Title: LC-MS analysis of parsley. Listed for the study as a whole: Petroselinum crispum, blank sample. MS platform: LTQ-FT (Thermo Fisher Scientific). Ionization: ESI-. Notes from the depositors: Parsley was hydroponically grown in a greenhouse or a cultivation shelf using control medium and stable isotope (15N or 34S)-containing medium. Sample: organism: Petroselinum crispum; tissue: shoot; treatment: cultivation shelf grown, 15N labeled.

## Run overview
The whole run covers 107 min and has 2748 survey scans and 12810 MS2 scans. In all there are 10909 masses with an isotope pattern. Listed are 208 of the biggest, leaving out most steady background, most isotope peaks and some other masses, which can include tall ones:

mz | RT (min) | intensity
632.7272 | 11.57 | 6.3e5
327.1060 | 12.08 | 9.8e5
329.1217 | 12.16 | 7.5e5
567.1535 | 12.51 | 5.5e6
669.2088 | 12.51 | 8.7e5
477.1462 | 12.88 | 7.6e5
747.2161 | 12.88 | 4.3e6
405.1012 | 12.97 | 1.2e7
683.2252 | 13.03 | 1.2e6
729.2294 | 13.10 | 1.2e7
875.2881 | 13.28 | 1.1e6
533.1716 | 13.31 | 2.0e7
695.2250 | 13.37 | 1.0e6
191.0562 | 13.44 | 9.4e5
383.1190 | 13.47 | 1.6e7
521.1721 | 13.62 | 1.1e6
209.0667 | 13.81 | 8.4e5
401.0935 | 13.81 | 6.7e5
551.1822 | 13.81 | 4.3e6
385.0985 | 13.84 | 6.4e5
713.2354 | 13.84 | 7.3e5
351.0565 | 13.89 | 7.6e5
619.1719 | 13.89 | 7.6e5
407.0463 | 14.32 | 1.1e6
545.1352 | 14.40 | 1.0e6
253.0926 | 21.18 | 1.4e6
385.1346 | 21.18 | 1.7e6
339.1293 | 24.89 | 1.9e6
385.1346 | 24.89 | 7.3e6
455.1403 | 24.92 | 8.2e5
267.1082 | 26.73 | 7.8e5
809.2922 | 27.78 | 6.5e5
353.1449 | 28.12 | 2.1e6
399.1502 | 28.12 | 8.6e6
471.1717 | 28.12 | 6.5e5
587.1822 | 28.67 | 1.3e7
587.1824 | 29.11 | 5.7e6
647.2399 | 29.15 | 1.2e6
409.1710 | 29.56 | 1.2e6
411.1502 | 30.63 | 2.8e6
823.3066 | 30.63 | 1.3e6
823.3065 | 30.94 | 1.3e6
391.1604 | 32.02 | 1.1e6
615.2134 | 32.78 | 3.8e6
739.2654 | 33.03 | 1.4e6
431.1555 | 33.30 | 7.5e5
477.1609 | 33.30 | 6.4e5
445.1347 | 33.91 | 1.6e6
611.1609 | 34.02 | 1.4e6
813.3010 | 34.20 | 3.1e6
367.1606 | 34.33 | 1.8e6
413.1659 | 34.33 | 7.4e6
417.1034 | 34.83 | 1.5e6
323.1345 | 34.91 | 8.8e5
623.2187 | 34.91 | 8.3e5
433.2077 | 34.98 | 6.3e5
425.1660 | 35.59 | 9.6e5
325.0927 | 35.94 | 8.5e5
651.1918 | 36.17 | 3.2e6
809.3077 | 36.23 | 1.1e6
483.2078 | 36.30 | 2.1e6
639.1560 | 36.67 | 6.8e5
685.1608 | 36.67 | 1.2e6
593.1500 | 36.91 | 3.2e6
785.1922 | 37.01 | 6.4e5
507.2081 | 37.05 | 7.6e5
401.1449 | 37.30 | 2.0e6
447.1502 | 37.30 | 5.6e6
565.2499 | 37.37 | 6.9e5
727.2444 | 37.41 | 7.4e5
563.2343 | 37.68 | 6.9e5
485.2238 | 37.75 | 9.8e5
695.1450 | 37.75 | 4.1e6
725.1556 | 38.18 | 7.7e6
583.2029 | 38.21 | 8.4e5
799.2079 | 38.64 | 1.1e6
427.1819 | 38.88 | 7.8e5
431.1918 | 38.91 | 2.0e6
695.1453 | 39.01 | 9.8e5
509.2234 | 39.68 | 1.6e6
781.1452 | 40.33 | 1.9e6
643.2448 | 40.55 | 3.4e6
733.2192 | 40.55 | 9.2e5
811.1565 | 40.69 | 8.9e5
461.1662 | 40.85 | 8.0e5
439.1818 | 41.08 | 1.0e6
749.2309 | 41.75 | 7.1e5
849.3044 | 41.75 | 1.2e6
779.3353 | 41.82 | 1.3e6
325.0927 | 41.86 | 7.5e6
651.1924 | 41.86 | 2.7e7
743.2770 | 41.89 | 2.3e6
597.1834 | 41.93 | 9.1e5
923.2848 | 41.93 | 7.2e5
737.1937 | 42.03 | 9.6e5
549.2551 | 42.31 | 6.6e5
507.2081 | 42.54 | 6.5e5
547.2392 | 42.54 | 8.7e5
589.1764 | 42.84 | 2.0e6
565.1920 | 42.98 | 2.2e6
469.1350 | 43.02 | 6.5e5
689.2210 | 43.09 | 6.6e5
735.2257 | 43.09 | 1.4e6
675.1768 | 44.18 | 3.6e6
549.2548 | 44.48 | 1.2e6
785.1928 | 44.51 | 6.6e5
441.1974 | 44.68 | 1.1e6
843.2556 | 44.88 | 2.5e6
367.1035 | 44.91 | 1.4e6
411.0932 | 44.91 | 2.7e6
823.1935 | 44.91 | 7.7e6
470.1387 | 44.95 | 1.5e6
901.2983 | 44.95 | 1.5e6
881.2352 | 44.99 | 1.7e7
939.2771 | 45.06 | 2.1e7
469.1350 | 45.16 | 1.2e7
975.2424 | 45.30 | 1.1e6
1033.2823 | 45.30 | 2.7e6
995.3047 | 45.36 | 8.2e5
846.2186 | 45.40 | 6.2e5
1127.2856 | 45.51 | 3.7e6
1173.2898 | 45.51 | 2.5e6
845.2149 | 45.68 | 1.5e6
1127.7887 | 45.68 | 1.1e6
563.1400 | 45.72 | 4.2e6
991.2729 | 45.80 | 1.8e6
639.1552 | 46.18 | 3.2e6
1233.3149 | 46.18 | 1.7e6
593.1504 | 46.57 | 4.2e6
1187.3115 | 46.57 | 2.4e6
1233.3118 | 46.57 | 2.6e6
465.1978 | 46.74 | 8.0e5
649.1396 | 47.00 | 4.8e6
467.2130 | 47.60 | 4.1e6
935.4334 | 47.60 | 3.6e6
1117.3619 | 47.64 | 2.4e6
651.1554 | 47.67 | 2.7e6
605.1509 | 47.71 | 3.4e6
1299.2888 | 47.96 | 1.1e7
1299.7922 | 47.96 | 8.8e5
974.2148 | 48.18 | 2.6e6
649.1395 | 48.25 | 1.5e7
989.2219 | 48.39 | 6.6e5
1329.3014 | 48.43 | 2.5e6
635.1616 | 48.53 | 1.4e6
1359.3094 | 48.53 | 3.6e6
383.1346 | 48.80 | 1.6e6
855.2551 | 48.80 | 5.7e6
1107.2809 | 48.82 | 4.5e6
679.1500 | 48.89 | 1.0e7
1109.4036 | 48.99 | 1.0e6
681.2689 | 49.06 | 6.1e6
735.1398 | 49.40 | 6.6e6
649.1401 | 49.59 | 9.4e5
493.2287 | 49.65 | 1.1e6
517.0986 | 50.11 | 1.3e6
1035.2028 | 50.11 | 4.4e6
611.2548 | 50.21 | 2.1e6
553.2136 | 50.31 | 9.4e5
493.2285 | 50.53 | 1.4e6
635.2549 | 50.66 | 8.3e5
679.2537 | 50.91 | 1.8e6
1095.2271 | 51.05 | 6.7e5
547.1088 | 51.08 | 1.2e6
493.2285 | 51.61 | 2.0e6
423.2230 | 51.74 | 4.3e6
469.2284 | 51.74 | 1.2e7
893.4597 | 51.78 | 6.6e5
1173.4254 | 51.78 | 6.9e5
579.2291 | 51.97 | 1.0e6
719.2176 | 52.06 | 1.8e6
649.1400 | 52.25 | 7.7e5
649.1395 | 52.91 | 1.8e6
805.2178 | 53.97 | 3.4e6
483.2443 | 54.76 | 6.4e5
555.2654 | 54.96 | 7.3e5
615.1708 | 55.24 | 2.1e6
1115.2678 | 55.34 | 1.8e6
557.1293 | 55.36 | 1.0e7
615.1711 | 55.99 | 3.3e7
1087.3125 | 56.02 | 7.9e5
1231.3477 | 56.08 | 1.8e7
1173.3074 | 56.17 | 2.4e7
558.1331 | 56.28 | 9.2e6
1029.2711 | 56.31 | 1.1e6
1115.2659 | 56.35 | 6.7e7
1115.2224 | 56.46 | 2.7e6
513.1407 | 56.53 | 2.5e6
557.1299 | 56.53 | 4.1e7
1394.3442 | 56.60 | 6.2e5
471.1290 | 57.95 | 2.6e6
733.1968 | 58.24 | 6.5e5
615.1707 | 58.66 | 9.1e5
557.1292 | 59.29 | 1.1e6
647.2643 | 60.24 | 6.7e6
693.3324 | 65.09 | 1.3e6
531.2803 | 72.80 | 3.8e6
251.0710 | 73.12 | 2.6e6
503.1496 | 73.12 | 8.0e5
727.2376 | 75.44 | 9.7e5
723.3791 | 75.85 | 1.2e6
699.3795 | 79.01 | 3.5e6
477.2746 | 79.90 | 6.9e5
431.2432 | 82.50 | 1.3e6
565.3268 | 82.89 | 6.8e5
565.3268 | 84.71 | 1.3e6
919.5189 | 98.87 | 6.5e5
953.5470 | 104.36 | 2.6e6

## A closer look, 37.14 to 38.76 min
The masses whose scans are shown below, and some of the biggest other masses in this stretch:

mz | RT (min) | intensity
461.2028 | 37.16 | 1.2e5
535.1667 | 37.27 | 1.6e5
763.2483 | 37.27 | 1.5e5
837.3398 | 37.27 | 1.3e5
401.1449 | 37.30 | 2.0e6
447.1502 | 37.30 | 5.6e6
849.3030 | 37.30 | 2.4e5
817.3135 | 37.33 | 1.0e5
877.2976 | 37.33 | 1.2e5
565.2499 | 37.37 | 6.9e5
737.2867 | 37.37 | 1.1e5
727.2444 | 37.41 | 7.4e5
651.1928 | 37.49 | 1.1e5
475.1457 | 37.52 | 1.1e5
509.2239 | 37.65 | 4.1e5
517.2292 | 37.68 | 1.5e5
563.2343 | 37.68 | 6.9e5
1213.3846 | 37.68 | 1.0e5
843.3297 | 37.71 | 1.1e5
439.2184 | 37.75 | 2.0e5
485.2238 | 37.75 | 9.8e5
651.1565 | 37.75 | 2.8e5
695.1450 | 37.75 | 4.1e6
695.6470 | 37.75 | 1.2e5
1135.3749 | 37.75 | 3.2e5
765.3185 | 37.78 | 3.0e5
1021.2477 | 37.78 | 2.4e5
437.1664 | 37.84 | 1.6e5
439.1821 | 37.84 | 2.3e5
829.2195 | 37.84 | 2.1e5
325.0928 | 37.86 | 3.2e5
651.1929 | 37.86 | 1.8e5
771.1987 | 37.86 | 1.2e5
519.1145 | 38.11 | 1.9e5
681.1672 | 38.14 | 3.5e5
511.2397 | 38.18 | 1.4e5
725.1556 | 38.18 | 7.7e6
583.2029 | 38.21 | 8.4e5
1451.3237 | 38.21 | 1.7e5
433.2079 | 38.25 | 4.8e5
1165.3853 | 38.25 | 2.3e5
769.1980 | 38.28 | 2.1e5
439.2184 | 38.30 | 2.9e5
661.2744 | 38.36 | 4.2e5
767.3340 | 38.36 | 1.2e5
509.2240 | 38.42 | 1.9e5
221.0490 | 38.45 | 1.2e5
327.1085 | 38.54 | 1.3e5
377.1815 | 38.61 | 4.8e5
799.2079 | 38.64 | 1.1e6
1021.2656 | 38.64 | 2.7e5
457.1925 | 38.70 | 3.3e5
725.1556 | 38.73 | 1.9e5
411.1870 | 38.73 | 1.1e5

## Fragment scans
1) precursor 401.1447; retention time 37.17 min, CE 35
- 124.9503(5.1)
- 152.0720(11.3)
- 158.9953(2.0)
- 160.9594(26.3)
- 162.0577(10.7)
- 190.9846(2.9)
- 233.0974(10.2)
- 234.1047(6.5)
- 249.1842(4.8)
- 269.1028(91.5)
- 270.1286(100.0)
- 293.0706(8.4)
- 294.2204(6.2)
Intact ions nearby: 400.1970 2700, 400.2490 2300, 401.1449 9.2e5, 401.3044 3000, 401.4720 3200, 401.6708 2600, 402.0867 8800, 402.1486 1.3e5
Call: Losses from the precursor: C5H8O4 to 269.1028. No formula scored well. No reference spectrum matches.

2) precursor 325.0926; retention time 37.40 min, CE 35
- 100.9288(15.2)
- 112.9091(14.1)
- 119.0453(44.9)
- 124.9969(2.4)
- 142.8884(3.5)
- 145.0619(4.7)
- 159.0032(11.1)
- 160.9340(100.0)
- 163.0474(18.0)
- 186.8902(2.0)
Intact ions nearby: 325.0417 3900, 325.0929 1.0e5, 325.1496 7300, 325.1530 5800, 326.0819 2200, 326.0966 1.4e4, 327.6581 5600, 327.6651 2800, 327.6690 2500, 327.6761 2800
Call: Tentative composition C15H17O8-. A better scan would help confirm this. Some main peaks are unassigned, so the spectrum may be mixed.

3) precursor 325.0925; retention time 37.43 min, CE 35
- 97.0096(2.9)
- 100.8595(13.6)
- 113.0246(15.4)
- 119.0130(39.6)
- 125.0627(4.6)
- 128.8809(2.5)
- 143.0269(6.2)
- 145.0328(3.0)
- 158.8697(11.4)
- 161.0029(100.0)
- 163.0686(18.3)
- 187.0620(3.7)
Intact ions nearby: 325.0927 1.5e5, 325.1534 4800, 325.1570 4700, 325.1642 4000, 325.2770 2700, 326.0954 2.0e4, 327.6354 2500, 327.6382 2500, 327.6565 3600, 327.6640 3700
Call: Tentative composition C15H17O8-. A better scan would help confirm this. Some main peaks are unassigned, so the spectrum may be mixed.

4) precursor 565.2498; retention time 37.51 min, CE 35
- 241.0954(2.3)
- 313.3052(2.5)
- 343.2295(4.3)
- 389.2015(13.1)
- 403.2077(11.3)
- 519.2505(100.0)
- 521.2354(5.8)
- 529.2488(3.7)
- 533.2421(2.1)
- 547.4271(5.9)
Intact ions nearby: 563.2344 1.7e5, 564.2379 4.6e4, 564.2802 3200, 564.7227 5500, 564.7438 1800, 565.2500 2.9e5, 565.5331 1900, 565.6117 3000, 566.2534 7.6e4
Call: Tentative composition C25H41O14-.

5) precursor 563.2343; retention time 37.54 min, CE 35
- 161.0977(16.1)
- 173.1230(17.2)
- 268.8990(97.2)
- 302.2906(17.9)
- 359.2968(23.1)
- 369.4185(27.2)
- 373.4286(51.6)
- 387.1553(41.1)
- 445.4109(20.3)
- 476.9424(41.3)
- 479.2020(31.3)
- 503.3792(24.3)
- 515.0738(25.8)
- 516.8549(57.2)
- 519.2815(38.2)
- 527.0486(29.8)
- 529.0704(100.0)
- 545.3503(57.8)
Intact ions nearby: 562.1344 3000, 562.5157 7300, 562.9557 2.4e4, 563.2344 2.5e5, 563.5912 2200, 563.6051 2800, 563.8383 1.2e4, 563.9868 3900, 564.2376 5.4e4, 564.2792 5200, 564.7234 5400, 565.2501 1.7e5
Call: Tentative composition C25H39O14-. Some main peaks are unassigned, so the spectrum may be mixed.

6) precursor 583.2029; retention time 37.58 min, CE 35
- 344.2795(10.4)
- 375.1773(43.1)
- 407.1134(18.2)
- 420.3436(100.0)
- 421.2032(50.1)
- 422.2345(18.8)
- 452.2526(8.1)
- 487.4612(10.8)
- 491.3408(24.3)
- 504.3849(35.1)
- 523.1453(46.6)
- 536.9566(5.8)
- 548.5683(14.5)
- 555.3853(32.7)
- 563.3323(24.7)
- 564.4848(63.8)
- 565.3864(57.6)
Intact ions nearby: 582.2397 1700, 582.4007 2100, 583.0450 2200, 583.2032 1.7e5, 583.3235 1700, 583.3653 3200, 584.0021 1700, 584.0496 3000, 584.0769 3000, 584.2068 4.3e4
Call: Tentative composition C27H35O14-. A better scan would help confirm this. Some main peaks are unassigned, so the spectrum may be mixed.

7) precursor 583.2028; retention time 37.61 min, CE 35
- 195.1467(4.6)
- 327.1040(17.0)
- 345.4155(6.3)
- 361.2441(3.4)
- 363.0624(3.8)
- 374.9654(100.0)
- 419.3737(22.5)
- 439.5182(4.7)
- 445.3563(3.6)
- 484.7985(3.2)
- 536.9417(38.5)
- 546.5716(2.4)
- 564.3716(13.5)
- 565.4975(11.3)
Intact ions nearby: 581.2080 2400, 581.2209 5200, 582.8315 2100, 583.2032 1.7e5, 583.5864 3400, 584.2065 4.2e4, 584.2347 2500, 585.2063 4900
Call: Tentative composition C27H35O14-. A better scan would help confirm this. Some main peaks are unassigned, so the spectrum may be mixed.

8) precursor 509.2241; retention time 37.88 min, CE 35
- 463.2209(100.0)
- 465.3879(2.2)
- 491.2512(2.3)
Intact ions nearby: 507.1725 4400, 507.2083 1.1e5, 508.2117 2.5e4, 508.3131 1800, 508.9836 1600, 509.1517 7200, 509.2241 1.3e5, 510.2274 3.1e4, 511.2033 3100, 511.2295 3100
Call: Ion formula C22H37O13-; adduct and structure open.

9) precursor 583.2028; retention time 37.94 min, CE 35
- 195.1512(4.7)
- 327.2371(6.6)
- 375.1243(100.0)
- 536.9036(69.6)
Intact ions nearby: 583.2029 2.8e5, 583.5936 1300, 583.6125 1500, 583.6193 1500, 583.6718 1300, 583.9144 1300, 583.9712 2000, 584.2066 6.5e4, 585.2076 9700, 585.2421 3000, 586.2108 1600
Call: Tentative composition C27H35O14-. A better scan would help confirm this. Some main peaks are unassigned, so the spectrum may be mixed.

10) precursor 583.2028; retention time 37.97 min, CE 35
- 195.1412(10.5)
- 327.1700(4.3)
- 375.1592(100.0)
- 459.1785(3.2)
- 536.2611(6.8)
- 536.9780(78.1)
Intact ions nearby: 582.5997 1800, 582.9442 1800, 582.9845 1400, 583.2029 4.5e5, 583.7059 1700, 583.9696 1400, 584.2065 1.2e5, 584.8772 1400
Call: Tentative composition C27H35O14-. A better scan would help confirm this.
Peak assignments:
  375.1592 C24H23O4-

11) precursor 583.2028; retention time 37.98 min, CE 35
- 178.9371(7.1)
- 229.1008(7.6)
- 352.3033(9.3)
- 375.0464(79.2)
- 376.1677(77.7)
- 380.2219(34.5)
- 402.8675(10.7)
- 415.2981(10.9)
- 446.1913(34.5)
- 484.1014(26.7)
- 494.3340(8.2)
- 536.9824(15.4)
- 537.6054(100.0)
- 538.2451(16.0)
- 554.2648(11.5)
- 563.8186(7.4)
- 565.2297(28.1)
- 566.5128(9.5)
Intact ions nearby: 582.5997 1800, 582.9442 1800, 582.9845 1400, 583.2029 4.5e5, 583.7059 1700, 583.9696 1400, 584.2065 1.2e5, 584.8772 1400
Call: Tentative composition C27H35O14-. A better scan would help confirm this. Some main peaks are unassigned, so the spectrum may be mixed.

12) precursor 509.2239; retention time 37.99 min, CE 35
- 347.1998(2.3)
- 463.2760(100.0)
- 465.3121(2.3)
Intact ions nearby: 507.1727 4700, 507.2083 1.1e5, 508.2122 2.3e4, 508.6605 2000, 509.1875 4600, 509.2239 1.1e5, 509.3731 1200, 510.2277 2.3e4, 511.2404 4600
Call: Ion formula C22H37O13-; adduct and structure open. A better scan would help confirm this. Some main peaks are unassigned, so the spectrum may be mixed.

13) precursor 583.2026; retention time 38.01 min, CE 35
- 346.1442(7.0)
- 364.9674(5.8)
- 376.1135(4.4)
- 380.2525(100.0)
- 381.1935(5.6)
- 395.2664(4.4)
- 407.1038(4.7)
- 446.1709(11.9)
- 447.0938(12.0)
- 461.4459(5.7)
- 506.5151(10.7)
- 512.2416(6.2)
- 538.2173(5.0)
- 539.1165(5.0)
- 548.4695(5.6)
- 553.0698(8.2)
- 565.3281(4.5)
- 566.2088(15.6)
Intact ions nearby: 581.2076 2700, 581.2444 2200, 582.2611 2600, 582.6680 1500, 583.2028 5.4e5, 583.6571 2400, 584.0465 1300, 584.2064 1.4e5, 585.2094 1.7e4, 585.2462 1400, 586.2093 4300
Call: Tentative composition C27H35O14-. A better scan would help confirm this. Some main peaks are unassigned, so the spectrum may be mixed.

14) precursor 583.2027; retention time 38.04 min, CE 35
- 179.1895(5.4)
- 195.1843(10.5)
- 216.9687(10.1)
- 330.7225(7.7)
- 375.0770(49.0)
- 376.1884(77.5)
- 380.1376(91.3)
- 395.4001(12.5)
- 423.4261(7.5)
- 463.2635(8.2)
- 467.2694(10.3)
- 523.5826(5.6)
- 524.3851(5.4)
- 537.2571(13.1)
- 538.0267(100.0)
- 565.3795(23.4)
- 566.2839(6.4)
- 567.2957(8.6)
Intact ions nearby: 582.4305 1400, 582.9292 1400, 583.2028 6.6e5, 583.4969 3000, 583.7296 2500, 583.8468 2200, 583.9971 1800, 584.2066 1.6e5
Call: Tentative composition C27H35O14-. A better scan would help confirm this. Some main peaks are unassigned, so the spectrum may be mixed.

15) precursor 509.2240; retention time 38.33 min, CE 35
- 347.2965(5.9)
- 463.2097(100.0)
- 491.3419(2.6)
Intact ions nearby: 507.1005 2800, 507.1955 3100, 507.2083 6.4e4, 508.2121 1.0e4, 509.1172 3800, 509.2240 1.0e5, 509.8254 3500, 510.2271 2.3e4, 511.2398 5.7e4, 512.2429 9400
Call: Tentative composition C22H37O13-. Another ion of the same compound would help confirm this. Some main peaks are unassigned, so the spectrum may be mixed.

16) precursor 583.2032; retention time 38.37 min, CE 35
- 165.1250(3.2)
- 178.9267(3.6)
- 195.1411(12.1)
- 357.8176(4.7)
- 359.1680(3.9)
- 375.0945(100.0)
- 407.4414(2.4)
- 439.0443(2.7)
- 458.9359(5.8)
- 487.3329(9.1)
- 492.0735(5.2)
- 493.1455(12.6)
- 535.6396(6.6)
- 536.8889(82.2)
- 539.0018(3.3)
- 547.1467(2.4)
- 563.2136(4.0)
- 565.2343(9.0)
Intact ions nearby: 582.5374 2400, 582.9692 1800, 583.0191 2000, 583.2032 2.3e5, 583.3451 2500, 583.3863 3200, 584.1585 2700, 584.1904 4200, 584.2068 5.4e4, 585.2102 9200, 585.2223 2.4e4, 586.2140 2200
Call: Tentative composition C27H35O14-.

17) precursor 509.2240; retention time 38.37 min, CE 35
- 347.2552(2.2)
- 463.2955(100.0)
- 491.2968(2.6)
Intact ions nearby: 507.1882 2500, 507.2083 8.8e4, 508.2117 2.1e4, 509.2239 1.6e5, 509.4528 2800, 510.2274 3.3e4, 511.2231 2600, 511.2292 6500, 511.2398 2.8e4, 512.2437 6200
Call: Tentative composition C22H37O13-. Another ion of the same compound would help confirm this. Some main peaks are unassigned, so the spectrum may be mixed.

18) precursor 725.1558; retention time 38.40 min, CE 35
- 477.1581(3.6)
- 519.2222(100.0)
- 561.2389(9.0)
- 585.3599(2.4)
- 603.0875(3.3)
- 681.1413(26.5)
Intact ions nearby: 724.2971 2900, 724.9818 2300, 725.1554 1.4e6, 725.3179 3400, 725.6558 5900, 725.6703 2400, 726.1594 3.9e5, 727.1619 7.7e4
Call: Tentative composition C31H33O20-. A better scan would help confirm this. Some main peaks are unassigned, so the spectrum may be mixed.

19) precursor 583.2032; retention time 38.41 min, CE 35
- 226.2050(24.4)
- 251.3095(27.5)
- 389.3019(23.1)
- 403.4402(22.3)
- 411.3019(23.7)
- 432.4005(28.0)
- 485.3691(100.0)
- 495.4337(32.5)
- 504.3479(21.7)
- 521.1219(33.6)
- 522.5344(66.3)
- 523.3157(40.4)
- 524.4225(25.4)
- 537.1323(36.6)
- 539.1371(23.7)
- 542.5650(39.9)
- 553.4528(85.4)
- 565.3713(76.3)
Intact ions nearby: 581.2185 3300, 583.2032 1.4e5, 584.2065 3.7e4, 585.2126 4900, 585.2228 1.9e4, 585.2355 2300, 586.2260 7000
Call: Tentative composition C27H35O14-. Some main peaks are unassigned, so the spectrum may be mixed.

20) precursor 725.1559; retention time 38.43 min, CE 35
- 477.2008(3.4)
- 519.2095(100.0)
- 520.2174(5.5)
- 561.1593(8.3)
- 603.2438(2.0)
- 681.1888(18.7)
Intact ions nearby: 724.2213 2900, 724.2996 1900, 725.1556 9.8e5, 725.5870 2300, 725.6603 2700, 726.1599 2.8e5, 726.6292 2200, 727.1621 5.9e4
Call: Tentative composition C31H33O20-. A better scan would help confirm this. Some main peaks are unassigned, so the spectrum may be mixed.

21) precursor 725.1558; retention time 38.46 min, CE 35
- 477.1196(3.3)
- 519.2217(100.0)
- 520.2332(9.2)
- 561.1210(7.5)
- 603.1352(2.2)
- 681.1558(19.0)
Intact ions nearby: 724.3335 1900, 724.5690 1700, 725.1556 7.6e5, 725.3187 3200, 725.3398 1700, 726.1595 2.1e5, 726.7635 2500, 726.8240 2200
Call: Tentative composition C31H33O20-. A better scan would help confirm this. Some main peaks are unassigned, so the spectrum may be mixed.

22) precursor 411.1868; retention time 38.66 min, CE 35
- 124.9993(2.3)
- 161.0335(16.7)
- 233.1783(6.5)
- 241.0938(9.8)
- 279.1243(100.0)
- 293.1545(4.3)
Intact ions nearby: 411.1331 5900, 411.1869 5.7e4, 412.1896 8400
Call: Tentative composition C17H31O11-. A better scan would help confirm this.
Peak assignments:
  241.0938 C8H17O8-
  279.1243 C15H19O5-

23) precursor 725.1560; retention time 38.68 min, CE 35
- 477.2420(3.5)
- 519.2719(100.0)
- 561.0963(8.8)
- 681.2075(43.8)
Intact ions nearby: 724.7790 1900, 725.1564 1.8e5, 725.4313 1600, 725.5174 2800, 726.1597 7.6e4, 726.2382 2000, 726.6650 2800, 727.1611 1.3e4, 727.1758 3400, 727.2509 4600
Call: Tentative composition C31H33O20-. A better scan would help confirm this. Some main peaks are unassigned, so the spectrum may be mixed.

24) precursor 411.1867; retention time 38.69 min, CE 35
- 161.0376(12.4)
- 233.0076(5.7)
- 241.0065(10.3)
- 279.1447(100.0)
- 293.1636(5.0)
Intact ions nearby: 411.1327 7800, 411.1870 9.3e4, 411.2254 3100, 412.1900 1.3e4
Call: Tentative composition C17H31O11-.
Peak assignments:
  279.1447 C12H23O7-

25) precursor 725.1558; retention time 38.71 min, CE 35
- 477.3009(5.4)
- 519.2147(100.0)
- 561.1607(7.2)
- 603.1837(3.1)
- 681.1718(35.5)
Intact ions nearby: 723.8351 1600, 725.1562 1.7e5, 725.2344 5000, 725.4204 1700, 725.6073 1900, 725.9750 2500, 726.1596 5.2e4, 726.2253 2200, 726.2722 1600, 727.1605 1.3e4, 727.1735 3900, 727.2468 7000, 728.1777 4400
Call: Tentative composition C31H33O20-. A better scan would help confirm this. Some main peaks are unassigned, so the spectrum may be mixed.

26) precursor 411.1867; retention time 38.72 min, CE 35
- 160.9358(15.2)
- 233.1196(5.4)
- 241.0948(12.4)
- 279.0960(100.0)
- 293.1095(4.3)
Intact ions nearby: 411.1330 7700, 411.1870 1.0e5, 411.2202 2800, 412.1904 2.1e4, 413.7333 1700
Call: Tentative composition C17H31O11-. A better scan would help confirm this.

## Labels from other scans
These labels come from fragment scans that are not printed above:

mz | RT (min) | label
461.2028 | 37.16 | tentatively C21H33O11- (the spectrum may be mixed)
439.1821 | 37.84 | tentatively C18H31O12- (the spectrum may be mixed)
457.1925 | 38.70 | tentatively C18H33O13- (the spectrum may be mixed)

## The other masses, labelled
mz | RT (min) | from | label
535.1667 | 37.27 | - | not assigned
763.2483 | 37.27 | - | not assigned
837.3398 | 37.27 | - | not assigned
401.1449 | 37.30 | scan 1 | not assigned
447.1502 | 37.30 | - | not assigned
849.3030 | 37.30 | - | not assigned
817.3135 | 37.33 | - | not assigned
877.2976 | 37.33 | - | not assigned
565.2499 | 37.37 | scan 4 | tentatively C25H41O14-
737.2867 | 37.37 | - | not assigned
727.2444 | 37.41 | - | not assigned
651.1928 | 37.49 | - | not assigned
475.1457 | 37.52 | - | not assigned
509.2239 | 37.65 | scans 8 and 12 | probably C22H37O13-
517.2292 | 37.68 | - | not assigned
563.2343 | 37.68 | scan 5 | tentatively C25H39O14- (the spectrum may be mixed)
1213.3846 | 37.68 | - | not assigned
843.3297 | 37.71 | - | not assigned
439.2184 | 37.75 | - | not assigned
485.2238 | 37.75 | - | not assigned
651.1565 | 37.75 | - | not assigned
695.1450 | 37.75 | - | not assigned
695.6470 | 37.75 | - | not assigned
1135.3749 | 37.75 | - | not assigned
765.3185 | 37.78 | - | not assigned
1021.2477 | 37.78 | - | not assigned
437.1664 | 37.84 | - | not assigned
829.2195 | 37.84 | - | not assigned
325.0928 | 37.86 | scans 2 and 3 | tentatively C15H17O8- (the spectrum may be mixed)
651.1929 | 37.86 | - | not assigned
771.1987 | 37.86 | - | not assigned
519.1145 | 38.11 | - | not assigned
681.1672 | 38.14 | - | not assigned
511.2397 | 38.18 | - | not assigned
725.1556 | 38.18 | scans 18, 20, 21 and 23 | tentatively C31H33O20- (the spectrum may be mixed)
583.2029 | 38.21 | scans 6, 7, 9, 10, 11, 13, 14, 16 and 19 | tentatively C27H35O14- (the spectrum may be mixed)
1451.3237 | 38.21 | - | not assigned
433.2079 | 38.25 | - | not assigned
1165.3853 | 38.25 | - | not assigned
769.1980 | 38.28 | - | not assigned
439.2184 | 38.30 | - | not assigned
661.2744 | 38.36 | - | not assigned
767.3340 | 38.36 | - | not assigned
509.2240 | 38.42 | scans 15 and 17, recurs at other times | tentatively C22H37O13- (the spectrum may be mixed) (perhaps background, or a peak's tail)
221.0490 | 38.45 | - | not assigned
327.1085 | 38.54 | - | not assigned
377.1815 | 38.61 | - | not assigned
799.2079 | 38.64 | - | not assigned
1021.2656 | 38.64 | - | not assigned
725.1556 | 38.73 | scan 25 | tentatively C31H33O20- (the spectrum may be mixed)
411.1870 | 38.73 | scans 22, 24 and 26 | tentatively C17H31O11-